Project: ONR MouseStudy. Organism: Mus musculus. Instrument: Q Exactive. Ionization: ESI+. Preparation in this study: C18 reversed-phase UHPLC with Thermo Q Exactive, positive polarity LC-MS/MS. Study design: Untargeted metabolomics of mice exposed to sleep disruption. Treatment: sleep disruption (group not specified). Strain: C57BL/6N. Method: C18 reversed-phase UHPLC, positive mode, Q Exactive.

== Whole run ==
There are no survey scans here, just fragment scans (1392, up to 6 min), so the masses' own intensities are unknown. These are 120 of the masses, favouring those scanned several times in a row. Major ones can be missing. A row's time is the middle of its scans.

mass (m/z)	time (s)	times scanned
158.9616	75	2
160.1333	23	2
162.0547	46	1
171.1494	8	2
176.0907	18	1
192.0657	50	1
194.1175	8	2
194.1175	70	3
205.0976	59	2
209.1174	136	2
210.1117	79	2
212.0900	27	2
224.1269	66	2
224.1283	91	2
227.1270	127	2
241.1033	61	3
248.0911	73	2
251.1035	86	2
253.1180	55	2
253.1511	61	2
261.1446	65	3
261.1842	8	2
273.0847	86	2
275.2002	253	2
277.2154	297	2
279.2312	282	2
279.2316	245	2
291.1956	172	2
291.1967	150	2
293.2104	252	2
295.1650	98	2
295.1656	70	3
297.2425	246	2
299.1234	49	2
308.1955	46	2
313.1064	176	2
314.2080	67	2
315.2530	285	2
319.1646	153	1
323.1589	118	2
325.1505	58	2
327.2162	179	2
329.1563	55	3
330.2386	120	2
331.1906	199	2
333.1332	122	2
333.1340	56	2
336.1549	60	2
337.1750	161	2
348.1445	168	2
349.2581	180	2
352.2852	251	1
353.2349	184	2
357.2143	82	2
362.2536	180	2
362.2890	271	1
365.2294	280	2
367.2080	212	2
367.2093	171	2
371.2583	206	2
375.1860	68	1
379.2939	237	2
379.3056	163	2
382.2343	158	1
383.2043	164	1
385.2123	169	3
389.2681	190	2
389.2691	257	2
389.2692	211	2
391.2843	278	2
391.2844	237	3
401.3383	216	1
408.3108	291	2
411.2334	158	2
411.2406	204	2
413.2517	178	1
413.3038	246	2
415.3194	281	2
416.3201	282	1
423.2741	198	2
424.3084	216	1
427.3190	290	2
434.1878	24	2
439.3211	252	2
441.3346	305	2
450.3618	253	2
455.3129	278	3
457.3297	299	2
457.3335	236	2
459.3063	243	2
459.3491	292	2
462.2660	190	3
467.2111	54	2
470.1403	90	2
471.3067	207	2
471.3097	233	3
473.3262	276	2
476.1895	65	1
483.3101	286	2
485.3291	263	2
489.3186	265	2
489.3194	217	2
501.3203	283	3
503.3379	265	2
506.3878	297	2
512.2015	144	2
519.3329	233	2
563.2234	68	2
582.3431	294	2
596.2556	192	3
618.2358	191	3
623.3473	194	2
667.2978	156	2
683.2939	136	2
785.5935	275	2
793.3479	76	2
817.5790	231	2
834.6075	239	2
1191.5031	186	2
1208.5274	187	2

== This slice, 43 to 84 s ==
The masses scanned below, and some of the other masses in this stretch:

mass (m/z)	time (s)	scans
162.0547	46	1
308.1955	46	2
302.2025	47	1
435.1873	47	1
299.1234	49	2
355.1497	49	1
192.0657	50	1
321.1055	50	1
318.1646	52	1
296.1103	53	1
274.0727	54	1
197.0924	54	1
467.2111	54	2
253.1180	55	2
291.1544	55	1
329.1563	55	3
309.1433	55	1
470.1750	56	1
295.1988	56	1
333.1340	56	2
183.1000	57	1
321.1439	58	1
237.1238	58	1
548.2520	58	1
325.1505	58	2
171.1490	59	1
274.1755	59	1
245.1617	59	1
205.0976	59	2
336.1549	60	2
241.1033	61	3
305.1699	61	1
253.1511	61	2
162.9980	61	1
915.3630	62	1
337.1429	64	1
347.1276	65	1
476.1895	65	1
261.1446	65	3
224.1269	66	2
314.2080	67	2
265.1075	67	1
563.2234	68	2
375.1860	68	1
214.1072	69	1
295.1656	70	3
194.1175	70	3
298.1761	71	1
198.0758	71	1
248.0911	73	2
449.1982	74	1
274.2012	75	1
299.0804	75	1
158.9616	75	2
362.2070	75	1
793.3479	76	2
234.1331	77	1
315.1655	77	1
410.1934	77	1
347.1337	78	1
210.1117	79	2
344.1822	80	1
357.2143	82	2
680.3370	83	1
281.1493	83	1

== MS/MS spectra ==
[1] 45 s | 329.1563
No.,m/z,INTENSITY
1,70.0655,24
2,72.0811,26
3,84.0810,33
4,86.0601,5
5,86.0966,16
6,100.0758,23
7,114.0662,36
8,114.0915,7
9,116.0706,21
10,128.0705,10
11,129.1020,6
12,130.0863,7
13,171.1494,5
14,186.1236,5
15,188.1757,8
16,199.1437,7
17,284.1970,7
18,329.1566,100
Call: Small ions: 116.0706 C5H10NO2+, 86.0966 C5H12N+, 86.0601 C4H8NO+, 84.0810 C5H10N+, 72.0811 C4H10N+, 70.0655 C4H8N+. Commonly read as 86.0966 (leucine or isoleucine immonium), 84.0810 (lysine or pipecolate immonium), 70.0655 (proline immonium), though other structures fit. No formula scored well. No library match.

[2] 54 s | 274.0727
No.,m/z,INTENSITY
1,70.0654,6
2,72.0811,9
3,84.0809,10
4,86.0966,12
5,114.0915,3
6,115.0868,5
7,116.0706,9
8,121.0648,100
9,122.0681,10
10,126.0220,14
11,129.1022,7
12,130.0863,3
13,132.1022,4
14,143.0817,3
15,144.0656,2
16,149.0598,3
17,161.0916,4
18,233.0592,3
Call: Best ion formula, uncertain: C11H16NO5S+. A better scan would help confirm this.
Candidates for C11H15NO5S [M+H]+, with the chance of each: 2-[3-(4-hydroxyphenyl)propanoylamino]ethanesulfonic acid, O=C(CCc1ccc(O)cc1)NCCS(=O)(=O)O (in silico), p=0.10; none of these, p=0.90
Assigned peaks: 126.0220 C2H8NO3S+ (loss of C9H8O2); 121.0648 C8H9O+ (loss of C3H7NO4S); 116.0706 C5H10NO2+ (loss of C6H6O3S); 86.0966 C5H12N+ (loss of C6H4O5S); 84.0809 C5H10N+ (loss of C6H6O5S); 72.0811 C4H10N+; 70.0654 C4H8N+

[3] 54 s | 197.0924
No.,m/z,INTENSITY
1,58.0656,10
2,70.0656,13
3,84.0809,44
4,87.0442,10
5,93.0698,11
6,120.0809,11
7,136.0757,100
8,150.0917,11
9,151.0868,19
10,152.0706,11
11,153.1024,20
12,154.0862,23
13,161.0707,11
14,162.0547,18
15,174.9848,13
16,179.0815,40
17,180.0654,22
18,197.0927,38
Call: Likely formula C9H12N2O3 ([M+H]+, ion C9H13N2O3+).
Assigned peaks: 197.0927 precursor; 180.0654 C9H10NO3+ (loss of NH3); 179.0815 C9H11N2O2+ (loss of H2O); 162.0547 C9H8NO2+ (loss of H2O + NH3); 161.0707 C9H9N2O+ (loss of 2 H2O); 154.0862 C8H12NO2+ (loss of HNCO); 153.1024 C8H13N2O+ (loss of CO2); 152.0706 C8H10NO2+ (loss of CH3NO); 151.0868 C8H11N2O+ (loss of CH2O2); 136.0757 C8H10NO+ (loss of CH3NO2); 120.0809 C8H10N+ (loss of CH3NO3); 93.0698 C7H9+ (loss of C2H4N2O3); 87.0442 C4H7O2+ (loss of C5H6N2O); 84.0809 C5H10N+ (loss of C4H3NO3); 70.0656 C4H8N+ (loss of C5H5NO3); 58.0656 C3H8N+ (loss of C6H5NO3)

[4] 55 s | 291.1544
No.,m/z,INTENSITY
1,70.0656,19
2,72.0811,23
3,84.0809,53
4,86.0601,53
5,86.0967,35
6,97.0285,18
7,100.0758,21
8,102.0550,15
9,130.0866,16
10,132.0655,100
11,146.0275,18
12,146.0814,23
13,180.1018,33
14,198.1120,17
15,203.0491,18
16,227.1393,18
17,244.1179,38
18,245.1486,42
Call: Likely formula C12H22N2O6 ([M+H]+, ion C12H23N2O6+).
Assigned peaks: 245.1486 C11H21N2O4+ (loss of CH2O2); 244.1179 C11H18NO5+ (loss of CH5NO); 227.1393 C11H19N2O3+ (loss of CH2O2 + H2O); 198.1120 C10H16NO3+ (loss of C2H7NO3); 180.1018 C10H14NO2+; 146.0814 C6H12NO3+ (loss of C6H11NO3); 132.0655 C5H10NO3+ (loss of C7H13NO3); 130.0866 C6H12NO2+ (loss of C6H11NO4); 102.0550 C4H8NO2+ (loss of C8H15NO4); 100.0758 C5H10NO+ (loss of C7H13NO5); 97.0285 C5H5O2+ (loss of C7H18N2O4); 86.0967 C5H12N+; 86.0601 C4H8NO+; 84.0809 C5H10N+; 72.0811 C4H10N+; 70.0656 C4H8N+

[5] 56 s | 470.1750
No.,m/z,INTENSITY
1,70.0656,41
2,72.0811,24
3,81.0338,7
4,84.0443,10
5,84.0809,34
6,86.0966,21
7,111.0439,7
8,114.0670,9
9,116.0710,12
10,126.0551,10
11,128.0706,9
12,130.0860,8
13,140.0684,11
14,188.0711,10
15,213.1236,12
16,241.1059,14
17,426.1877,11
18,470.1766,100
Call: Neutral losses: CO2 to 426.1877. Small ions: 116.0710 C5H10NO2+, 86.0966 C5H12N+, 84.0809 C5H10N+, 84.0443 C4H6NO+, 72.0811 C4H10N+, 70.0656 C4H8N+. Commonly read as 86.0966 (leucine or isoleucine immonium), 84.0809 (lysine or pipecolate immonium), 84.0443 (glutamate or glutamine fragment), though other structures fit. No formula scored well. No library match.

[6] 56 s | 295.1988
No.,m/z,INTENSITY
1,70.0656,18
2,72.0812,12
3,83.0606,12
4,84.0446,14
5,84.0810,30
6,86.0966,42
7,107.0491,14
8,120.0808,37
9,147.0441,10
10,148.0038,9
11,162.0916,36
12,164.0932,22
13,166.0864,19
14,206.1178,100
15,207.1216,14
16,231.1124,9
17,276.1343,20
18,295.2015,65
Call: Small ions: 86.0966 C5H12N+, 84.0810 C5H10N+, 84.0446 C4H6NO+, 83.0606 C4H7N2+, 72.0812 C4H10N+, 70.0656 C4H8N+. Commonly read as 86.0966 (leucine or isoleucine immonium), 84.0810 (lysine or pipecolate immonium), 70.0656 (proline immonium), though other structures fit. No formula scored well. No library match.

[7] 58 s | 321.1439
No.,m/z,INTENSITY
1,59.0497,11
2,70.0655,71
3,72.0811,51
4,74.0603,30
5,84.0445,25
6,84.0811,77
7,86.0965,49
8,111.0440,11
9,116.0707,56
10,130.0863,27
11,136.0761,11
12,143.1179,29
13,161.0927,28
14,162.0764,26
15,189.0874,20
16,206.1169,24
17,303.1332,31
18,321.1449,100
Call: Best ion formula, uncertain: C16H21N2O5+.
Assigned peaks: 321.1449 precursor; 303.1332 C16H19N2O4+ (loss of H2O); 206.1169 C12H16NO2+ (loss of C4H5NO3); 189.0874 C7H13N2O4+ (loss of C9H8O); 162.0764 C6H12NO4+ (loss of C10H9NO); 161.0927 C6H13N2O3+ (loss of C10H8O2); 143.1179 C7H15N2O+ (loss of C9H6O4); 136.0761 C8H10NO+ (loss of C8H11NO4); 130.0863 C6H12NO2+ (loss of C10H9NO3); 116.0707 C5H10NO2+; 111.0440 C6H7O2+; 86.0965 C5H12N+; 84.0811 C5H10N+; 84.0445 C4H6NO+; 74.0603 C3H8NO+; 72.0811 C4H10N+; 70.0655 C4H8N+; 59.0497 C3H7O+

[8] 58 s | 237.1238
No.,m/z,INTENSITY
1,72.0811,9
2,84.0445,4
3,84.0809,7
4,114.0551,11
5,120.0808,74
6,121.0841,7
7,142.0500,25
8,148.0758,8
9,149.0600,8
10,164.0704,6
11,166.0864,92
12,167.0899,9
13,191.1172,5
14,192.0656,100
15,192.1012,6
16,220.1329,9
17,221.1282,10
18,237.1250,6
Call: Ion formula C12H17N2O3+; adduct and structure open. Class: Carboxylic acids and derivatives.
Candidates for C12H16N2O3 [M+H]+, with the chance of each: Ala-phe, CC(N)C(=O)NC(Cc1ccccc1)C(=O)O, p=0.29; 2-(ethylcarbamoylamino)-3-phenylpropanoic acid, CCNC(=O)NC(Cc1ccccc1)C(=O)O, p=0.08; beta-Ala-Phe, NCCC(=O)NC(Cc1ccccc1)C(=O)O, p=0.03; none of these, p=0.60
Assigned peaks: 237.1250 precursor; 192.1012 C11H14NO2+ (loss of CH3NO); 192.0656 C10H10NO3+ (loss of C2H7N); 191.1172 C11H15N2O+ (loss of CH2O2); 166.0864 C9H12NO2+ (loss of C3H5NO); 164.0704 C9H10NO2+ (loss of C3H7NO); 149.0600 C9H9O2+ (loss of C3H8N2O); 148.0758 C9H10NO+ (loss of C3H7NO2); 142.0500 C6H8NO3+ (loss of C6H9N); 120.0808 C8H10N+ (loss of C4H7NO3); 114.0551 C5H8NO2+ (loss of C7H9NO); 84.0809 C5H10N+ (loss of C7H7NO3); 84.0445 C4H6NO+ (loss of C8H11NO2); 72.0811 C4H10N+ (loss of C8H7NO3)

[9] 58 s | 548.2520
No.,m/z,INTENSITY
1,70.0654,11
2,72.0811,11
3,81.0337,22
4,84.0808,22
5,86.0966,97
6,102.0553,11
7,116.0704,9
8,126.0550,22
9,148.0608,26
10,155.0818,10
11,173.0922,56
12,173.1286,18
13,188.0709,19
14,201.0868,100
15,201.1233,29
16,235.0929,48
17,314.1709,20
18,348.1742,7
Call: Likely formula C22H37N5O11 ([M+H]+, ion C22H38N5O11+).
Assigned peaks: 314.1709 C14H24N3O5+; 235.0929 C8H15N2O6+; 201.1233 C9H17N2O3+; 201.0868 C8H13N2O4+; 188.0709 C11H10NO2+; 173.1286 C8H17N2O2+; 173.0922 C7H13N2O3+; 155.0818 C7H11N2O2+; 126.0550 C6H8NO2+; 116.0704 C5H10NO2+; 102.0553 C4H8NO2+; 86.0966 C5H12N+; 84.0808 C5H10N+; 81.0337 C5H5O+; 72.0811 C4H10N+; 70.0654 C4H8N+

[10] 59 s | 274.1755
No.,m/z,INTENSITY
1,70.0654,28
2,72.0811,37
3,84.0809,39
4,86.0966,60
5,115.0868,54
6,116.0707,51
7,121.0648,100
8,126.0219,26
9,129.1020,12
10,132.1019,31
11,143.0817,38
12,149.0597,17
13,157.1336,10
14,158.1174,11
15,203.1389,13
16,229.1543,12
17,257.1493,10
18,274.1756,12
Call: Likely formula C12H23N3O4 ([M+H]+, ion C12H24N3O4+).
Assigned peaks: 274.1756 precursor; 257.1493 C12H21N2O4+ (loss of NH3); 229.1543 C11H21N2O3+ (loss of CH3NO); 203.1389 C9H19N2O3+ (loss of C3H5NO); 158.1174 C8H16NO2+ (loss of C4H8N2O2); 157.1336 C8H17N2O+ (loss of C4H7NO3); 149.0597 C9H9O2+; 143.0817 C6H11N2O2+ (loss of C6H13NO2); 132.1019 C6H14NO2+ (loss of C6H10N2O2); 129.1020 C6H13N2O+ (loss of C6H11NO3); 121.0648 C8H9O+; 116.0707 C5H10NO2+ (loss of C7H14N2O2); 115.0868 C5H11N2O+ (loss of C7H13NO3); 86.0966 C5H12N+ (loss of C7H12N2O4); 84.0809 C5H10N+ (loss of C7H14N2O4); 72.0811 C4H10N+; 70.0654 C4H8N+

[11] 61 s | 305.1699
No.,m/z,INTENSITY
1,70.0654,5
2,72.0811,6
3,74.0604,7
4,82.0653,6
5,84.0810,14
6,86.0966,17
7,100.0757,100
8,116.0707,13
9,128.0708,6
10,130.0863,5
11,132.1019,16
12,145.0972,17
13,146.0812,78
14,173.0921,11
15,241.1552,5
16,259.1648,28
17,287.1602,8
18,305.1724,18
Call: Likely formula C13H24N2O6 ([M+H]+, ion C13H25N2O6+). Class: Carboxylic acids and derivatives.
Candidates for C13H24N2O6 [M+H]+, with the chance of each: CCC(C)C(NC(=O)C(NC(C)C(=O)O)C(C)O)C(=O)O (in silico), p=0.05; CCC(C)C(NC(=O)C(C)NC(C(=O)O)C(C)O)C(=O)O (in silico), p=0.05; none of these, p=0.90
Assigned peaks: 305.1724 precursor; 287.1602 C13H23N2O5+ (loss of H2O); 259.1648 C12H23N2O4+ (loss of CH2O2); 241.1552 C12H21N2O3+ (loss of CH2O2 + H2O); 173.0921 C7H13N2O3+ (loss of C6H12O3); 146.0812 C6H12NO3+ (loss of C7H13NO3); 132.1019 C6H14NO2+ (loss of C7H11NO4); 130.0863 C6H12NO2+ (loss of C7H13NO4); 128.0708 C6H10NO2+ (loss of C7H15NO4); 116.0707 C5H10NO2+ (loss of C8H15NO4); 100.0757 C5H10NO+; 86.0966 C5H12N+; 84.0810 C5H10N+; 82.0653 C5H8N+; 74.0604 C3H8NO+; 72.0811 C4H10N+; 70.0654 C4H8N+

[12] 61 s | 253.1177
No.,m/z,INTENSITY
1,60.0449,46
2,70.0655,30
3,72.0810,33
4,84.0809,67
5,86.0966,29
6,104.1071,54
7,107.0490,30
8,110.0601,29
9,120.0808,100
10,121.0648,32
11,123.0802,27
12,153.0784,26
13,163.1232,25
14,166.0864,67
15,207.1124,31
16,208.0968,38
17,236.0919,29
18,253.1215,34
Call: Ion formula C12H17N2O4+; adduct and structure open. Class: Carboxylic acids and derivatives.
Assigned peaks: 236.0919 C12H14NO4+ (loss of NH3); 208.0968 C11H14NO3+ (loss of CH3NO); 207.1124 C11H15N2O2+ (loss of CH2O2); 166.0864 C9H12NO2+ (loss of C3H5NO2); 163.1232 C10H15N2+ (loss of C2H2O4); 153.0784 C8H11NO2+•; 123.0802 C8H11O+ (loss of C4H6N2O3); 121.0648 C8H9O+ (loss of C4H8N2O3); 120.0808 C8H10N+ (loss of C4H7NO4); 110.0601 C6H8NO+ (loss of C6H9NO3); 107.0490 C7H7O+ (loss of C5H10N2O3); 86.0966 C5H12N+ (loss of C7H5NO4); 84.0809 C5H10N+ (loss of C7H7NO4); 72.0810 C4H10N+ (loss of C8H7NO4); 70.0655 C4H8N+ (loss of C8H9NO4); 60.0449 C2H6NO+ (loss of C10H11NO3)

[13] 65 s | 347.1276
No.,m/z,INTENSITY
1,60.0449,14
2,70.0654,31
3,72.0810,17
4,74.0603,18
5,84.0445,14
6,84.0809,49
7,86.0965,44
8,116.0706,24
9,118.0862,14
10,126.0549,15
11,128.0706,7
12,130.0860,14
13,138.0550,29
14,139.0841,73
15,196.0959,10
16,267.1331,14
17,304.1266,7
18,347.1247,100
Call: Small ions: 118.0862 C5H12NO2+, 116.0706 C5H10NO2+, 86.0965 C5H12N+, 84.0809 C5H10N+, 84.0445 C4H6NO+, 74.0603 C3H8NO+, 72.0810 C4H10N+, 70.0654 C4H8N+, 60.0449 C2H6NO+. Commonly read as 86.0965 (leucine or isoleucine immonium), 84.0809 (lysine or pipecolate immonium), 84.0445 (glutamate or glutamine fragment), though other structures fit. No formula scored well. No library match.

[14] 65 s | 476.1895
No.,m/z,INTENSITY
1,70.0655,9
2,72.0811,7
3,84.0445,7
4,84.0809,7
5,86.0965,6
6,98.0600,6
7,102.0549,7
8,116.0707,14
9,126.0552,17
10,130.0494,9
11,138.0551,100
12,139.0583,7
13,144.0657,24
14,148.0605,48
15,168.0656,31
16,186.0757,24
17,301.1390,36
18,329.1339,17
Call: [M+H]+ of C19H29N3O11. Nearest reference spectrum (anNAM)-Ae, CC(=O)NC1C2OCC(O2)C(O)C1OC(C)C(=O)NC(C)C(=O)NC(CCC(=O)O)C(=O)O; the fit is partial, so an isomer is as likely.
Assigned peaks: 329.1339 C14H21N2O7+ (loss of C5H9NO4); 301.1390 C13H21N2O6+ (loss of C6H9NO5); 186.0757 C8H12NO4+; 168.0656 C8H10NO3+; 148.0605 C5H10NO4+; 144.0657 C6H10NO3+; 138.0551 C7H8NO2+; 130.0494 C5H8NO3+; 126.0552 C6H8NO2+; 116.0707 C5H10NO2+; 102.0549 C4H8NO2+; 98.0600 C5H8NO+; 84.0809 C5H10N+

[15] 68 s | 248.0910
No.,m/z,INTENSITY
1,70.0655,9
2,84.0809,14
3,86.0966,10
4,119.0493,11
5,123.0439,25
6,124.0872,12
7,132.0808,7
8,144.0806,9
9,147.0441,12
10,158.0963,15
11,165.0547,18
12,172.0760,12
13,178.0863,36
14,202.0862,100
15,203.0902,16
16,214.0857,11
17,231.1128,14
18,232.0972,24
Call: Likely formula C13H13NO4 ([M+H]+, ion C13H14NO4+).
Candidates for C13H13NO4 [M+H]+, with the chance of each: 2-(but-2-ynoylamino)-3-(4-hydroxyphenyl)propanoic acid, CC#CC(=O)NC(Cc1ccc(O)cc1)C(=O)O, p=0.38; none of these, p=0.62
Assigned peaks: 202.0862 C12H12NO2+ (loss of CH2O2); 178.0863 C10H12NO2+ (loss of C3H2O2); 172.0760 C11H10NO+ (loss of C2H4O3); 165.0547 C9H9O3+ (loss of C4H5NO); 158.0963 C11H12N+ (loss of C2H2O4); 147.0441 C9H7O2+ (loss of C4H7NO2); 144.0806 C10H10N+ (loss of C3H4O4); 132.0808 C9H10N+ (loss of C4H4O4); 123.0439 C7H7O2+ (loss of C6H7NO2); 119.0493 C8H7O+ (loss of C5H7NO3); 84.0809 C5H10N+ (loss of C8H4O4); 70.0655 C4H8N+ (loss of C9H6O4)

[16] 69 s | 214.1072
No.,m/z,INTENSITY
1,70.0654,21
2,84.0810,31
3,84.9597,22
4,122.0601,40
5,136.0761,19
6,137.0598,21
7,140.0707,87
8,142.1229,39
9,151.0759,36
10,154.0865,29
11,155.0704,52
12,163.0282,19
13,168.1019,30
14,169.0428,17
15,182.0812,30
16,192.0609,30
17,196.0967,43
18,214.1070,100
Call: Likely formula C10H15NO4 ([M+H]+, ion C10H16NO4+).
Assigned peaks: 214.1070 precursor; 196.0967 C10H14NO3+ (loss of H2O); 182.0812 C9H12NO3+ (loss of CH4O); 168.1019 C9H14NO2+ (loss of CH2O2); 155.0704 C8H11O3+ (loss of C2H5NO); 154.0865 C8H12NO2+ (loss of C2H4O2); 151.0759 C9H11O2+ (loss of CH5NO2); 142.1229 C8H16NO+ (loss of C2O3); 140.0707 C7H10NO2+ (loss of C3H6O2); 137.0598 C8H9O2+ (loss of C2H7NO2); 136.0761 C8H10NO+ (loss of C2H6O3); 122.0601 C7H8NO+ (loss of C3H8O3); 84.0810 C5H10N+ (loss of C5H6O4); 70.0654 C4H8N+ (loss of C6H8O4)

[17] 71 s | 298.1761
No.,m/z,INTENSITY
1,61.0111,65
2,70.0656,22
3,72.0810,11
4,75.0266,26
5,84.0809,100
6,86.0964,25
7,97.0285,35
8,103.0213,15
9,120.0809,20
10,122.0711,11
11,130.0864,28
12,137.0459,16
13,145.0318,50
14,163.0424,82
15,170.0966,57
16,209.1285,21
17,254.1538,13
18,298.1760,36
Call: Best ion formula, uncertain: C14H24N3O4+.
Assigned peaks: 298.1760 precursor; 209.1285 C11H17N2O2+ (loss of C3H7NO2); 170.0966 C12H12N+; 130.0864 C6H12NO2+ (loss of C8H12N2O2); 122.0711 C6H8N3+ (loss of C8H16O4); 120.0809 C8H10N+ (loss of C6H14N2O4); 97.0285 C5H5O2+; 86.0964 C5H12N+; 84.0809 C5H10N+; 72.0810 C4H10N+; 70.0656 C4H8N+

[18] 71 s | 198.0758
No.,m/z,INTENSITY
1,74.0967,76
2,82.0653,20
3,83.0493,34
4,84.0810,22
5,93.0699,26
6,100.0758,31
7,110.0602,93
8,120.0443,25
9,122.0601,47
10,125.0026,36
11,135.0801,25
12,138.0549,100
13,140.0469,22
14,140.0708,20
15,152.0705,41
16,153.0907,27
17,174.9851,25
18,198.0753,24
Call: Ion formula C9H12NO4+; adduct and structure open.
Assigned peaks: 198.0753 precursor; 152.0705 C8H10NO2+ (loss of CH2O2); 140.0708 C7H10NO2+ (loss of C2H2O2); 140.0469 C7H8O3+•; 138.0549 C7H8NO2+ (loss of C2H4O2); 122.0601 C7H8NO+ (loss of C2H4O3); 120.0443 C7H6NO+ (loss of C2H6O3); 110.0602 C6H8NO+ (loss of C3H4O3); 100.0758 C5H10NO+ (loss of C4H2O3); 93.0699 C7H9+ (loss of C2H3NO4); 84.0810 C5H10N+ (loss of C4H2O4); 83.0493 C5H7O+ (loss of C4H5NO3); 82.0653 C5H8N+ (loss of C4H4O4)

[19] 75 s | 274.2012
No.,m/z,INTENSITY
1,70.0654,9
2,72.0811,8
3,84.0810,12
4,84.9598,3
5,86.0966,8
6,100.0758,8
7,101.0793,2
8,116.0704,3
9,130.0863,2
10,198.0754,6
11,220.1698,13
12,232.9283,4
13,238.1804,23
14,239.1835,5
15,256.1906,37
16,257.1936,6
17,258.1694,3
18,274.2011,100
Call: Likely formula C14H27NO4 ([M+H]+, ion C14H28NO4+).
Assigned peaks: 274.2011 precursor; 258.1694 C13H24NO4+ (loss of CH4); 256.1906 C14H26NO3+ (loss of H2O); 238.1804 C14H24NO2+ (loss of 2 H2O); 220.1698 C14H22NO+ (loss of 3 H2O); 130.0863 C6H12NO2+ (loss of C8H16O2); 116.0704 C5H10NO2+ (loss of C9H18O2); 100.0758 C5H10NO+ (loss of C9H18O3); 86.0966 C5H12N+ (loss of C9H16O4); 84.0810 C5H10N+ (loss of C9H18O4); 72.0811 C4H10N+; 70.0654 C4H8N+

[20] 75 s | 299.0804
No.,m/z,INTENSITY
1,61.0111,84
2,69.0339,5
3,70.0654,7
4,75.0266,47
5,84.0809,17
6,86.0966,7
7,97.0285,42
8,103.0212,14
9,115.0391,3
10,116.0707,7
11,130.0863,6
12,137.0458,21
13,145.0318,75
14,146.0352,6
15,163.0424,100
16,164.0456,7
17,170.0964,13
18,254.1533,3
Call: 5'-Methylthioinosine, C11H14N4O4S, [M+H]+, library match (level 2). SMILES CSCC1OC(n2cnc3c(=O)nc[nH]c32)C(O)C1O A positional isomer or stereoisomer could give the same spectrum. (Nucleosides, nucleotides, and analogues > 5-deoxyribonucleosides).
Assigned peaks: 163.0424 C6H11O3S+ (loss of C5H4N4O); 145.0318 C6H9O2S+ (loss of C5H6N4O2); 137.0458 C5H5N4O+ (loss of C6H10O3S); 115.0391 C5H7O3+ (loss of C6H8N4OS); 103.0212 C4H7OS+ (loss of C7H8N4O3); 97.0285 C5H5O2+; 75.0266 C3H7S+; 69.0339 C4H5O+; 61.0111 C2H5S+

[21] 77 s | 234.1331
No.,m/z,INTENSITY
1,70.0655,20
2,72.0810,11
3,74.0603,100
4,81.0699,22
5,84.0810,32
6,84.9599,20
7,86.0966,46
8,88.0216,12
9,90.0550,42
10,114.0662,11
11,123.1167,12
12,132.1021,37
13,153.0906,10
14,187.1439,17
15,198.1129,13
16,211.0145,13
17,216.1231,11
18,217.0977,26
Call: Likely formula C10H19NO5 ([M+H]+, ion C10H20NO5+).
Candidates for C10H19NO5 [M+H]+, with the chance of each: CC(O)C(C)(C)C(O)C(=O)NCCC(=O)O, p=0.36; none of these, p=0.64
Assigned peaks: 216.1231 C10H18NO4+ (loss of H2O); 198.1129 C10H16NO3+ (loss of 2 H2O); 153.0906 C9H13O2+; 132.1021 C6H14NO2+ (loss of C4H6O3); 123.1167 C9H15+ (loss of CH5NO5); 90.0550 C3H8NO2+ (loss of C7H12O3); 86.0966 C5H12N+ (loss of C5H8O5); 84.0810 C5H10N+ (loss of C5H10O5); 81.0699 C6H9+ (loss of C4H11NO5); 74.0603 C3H8NO+ (loss of C7H12O4); 72.0810 C4H10N+ (loss of C6H10O5); 70.0655 C4H8N+ (loss of C6H12O5)

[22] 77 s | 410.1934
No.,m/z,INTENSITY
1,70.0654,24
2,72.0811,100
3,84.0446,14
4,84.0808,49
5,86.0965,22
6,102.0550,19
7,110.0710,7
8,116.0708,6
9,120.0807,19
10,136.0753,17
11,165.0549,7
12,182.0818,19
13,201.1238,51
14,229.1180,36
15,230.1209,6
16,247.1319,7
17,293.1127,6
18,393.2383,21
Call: Likely formula C19H27N3O7 ([M+H]+, ion C19H28N3O7+). Class: Polypeptides.
Candidates for C19H27N3O7 [M+H]+, with the chance of each: Val-Glu-Tyr, CC(C)C(N)C(=O)NC(CCC(=O)O)C(=O)NC(Cc1ccc(O)cc1)C(=O)O, p=0.48; Glu-Val-Tyr, CC(C)C(NC(=O)C(N)CCC(=O)O)C(=O)NC(Cc1ccc(O)cc1)C(=O)O, p=0.08; none of these, p=0.44
Assigned peaks: 293.1127 C14H17N2O5+ (loss of C5H11NO2); 247.1319 C15H19O3+ (loss of C4H9N3O4); 229.1180 C10H17N2O4+ (loss of C9H11NO3); 201.1238 C9H17N2O3+; 182.0818 C9H12NO3+; 165.0549 C9H9O3+; 136.0753 C8H10NO+; 120.0807 C8H10N+; 116.0708 C5H10NO2+; 110.0710 C5H8N3+; 102.0550 C4H8NO2+; 86.0965 C5H12N+; 84.0808 C5H10N+; 84.0446 C4H6NO+; 72.0811 C4H10N+; 70.0654 C4H8N+

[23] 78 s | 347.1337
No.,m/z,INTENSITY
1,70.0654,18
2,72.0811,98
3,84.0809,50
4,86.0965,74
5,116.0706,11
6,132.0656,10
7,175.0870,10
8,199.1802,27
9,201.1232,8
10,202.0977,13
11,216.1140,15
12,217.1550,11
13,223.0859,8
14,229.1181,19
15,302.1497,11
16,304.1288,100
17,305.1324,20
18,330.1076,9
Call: Neutral losses: HNCO to 304.1288. Small ions: 132.0656 C5H10NO3+, 116.0706 C5H10NO2+, 86.0965 C5H12N+, 84.0809 C5H10N+, 72.0811 C4H10N+, 70.0654 C4H8N+. Commonly read as 86.0965 (leucine or isoleucine immonium), 84.0809 (lysine or pipecolate immonium), 70.0654 (proline immonium), though other structures fit. Formula candidates: C16H19N4O5+, score 0.21. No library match.

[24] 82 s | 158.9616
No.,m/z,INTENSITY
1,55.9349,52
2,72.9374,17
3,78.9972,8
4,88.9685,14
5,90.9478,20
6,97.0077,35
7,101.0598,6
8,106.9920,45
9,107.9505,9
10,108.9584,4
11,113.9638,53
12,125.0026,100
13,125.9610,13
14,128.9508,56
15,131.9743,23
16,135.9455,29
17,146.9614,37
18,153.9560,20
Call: Reads as salt cluster ion.

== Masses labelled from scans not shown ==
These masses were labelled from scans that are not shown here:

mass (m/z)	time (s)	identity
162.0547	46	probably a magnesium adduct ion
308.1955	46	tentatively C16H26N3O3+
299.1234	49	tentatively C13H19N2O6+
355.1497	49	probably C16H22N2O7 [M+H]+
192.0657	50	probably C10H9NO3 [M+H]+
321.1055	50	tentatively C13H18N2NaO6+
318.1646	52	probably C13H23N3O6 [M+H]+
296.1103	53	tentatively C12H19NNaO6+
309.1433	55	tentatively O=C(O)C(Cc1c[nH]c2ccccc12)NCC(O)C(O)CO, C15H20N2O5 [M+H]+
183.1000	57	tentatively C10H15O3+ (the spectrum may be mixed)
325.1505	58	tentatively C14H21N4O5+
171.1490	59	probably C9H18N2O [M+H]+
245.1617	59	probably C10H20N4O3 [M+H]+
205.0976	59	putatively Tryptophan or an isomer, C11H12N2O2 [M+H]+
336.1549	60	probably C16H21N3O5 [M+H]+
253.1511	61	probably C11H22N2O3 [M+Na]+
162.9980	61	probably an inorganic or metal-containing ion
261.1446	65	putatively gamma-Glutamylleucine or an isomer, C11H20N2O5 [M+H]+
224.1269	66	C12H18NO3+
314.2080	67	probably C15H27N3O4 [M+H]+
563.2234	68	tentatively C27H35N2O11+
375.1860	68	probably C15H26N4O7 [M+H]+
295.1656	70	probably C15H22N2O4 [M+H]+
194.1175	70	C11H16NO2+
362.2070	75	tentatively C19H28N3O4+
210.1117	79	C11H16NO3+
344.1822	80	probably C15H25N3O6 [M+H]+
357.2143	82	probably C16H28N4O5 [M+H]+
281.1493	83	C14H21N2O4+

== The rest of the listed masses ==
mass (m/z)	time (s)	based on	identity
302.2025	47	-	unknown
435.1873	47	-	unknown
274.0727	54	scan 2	tentatively C11H16NO5S+
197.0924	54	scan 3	probably C9H12N2O3 [M+H]+
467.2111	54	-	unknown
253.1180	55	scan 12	C12H17N2O4+
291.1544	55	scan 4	probably C12H22N2O6 [M+H]+
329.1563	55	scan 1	unknown
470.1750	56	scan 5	unknown
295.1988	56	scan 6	unknown
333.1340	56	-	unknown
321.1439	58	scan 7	tentatively C16H21N2O5+
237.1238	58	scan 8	C12H17N2O3+
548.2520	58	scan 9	probably C22H37N5O11 [M+H]+
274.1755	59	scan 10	probably C12H23N3O4 [M+H]+
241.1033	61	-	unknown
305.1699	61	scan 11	probably C13H24N2O6 [M+H]+
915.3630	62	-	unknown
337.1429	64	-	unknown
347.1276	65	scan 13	unknown
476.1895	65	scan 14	tentatively (anNAM)-Ae or an isomer, C19H29N3O11 [M+H]+
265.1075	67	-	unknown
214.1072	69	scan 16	probably C10H15NO4 [M+H]+
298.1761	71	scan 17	tentatively C14H24N3O4+
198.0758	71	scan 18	C9H12NO4+
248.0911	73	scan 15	probably C13H13NO4 [M+H]+
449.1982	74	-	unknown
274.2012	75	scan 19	probably C14H27NO4 [M+H]+
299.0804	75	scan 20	putatively 5'-Methylthioinosine, C11H14N4O4S [M+H]+
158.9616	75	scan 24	probably a salt cluster ion
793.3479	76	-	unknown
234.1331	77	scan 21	probably C10H19NO5 [M+H]+
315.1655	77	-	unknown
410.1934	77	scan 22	probably C19H27N3O7 [M+H]+
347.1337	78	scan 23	unknown
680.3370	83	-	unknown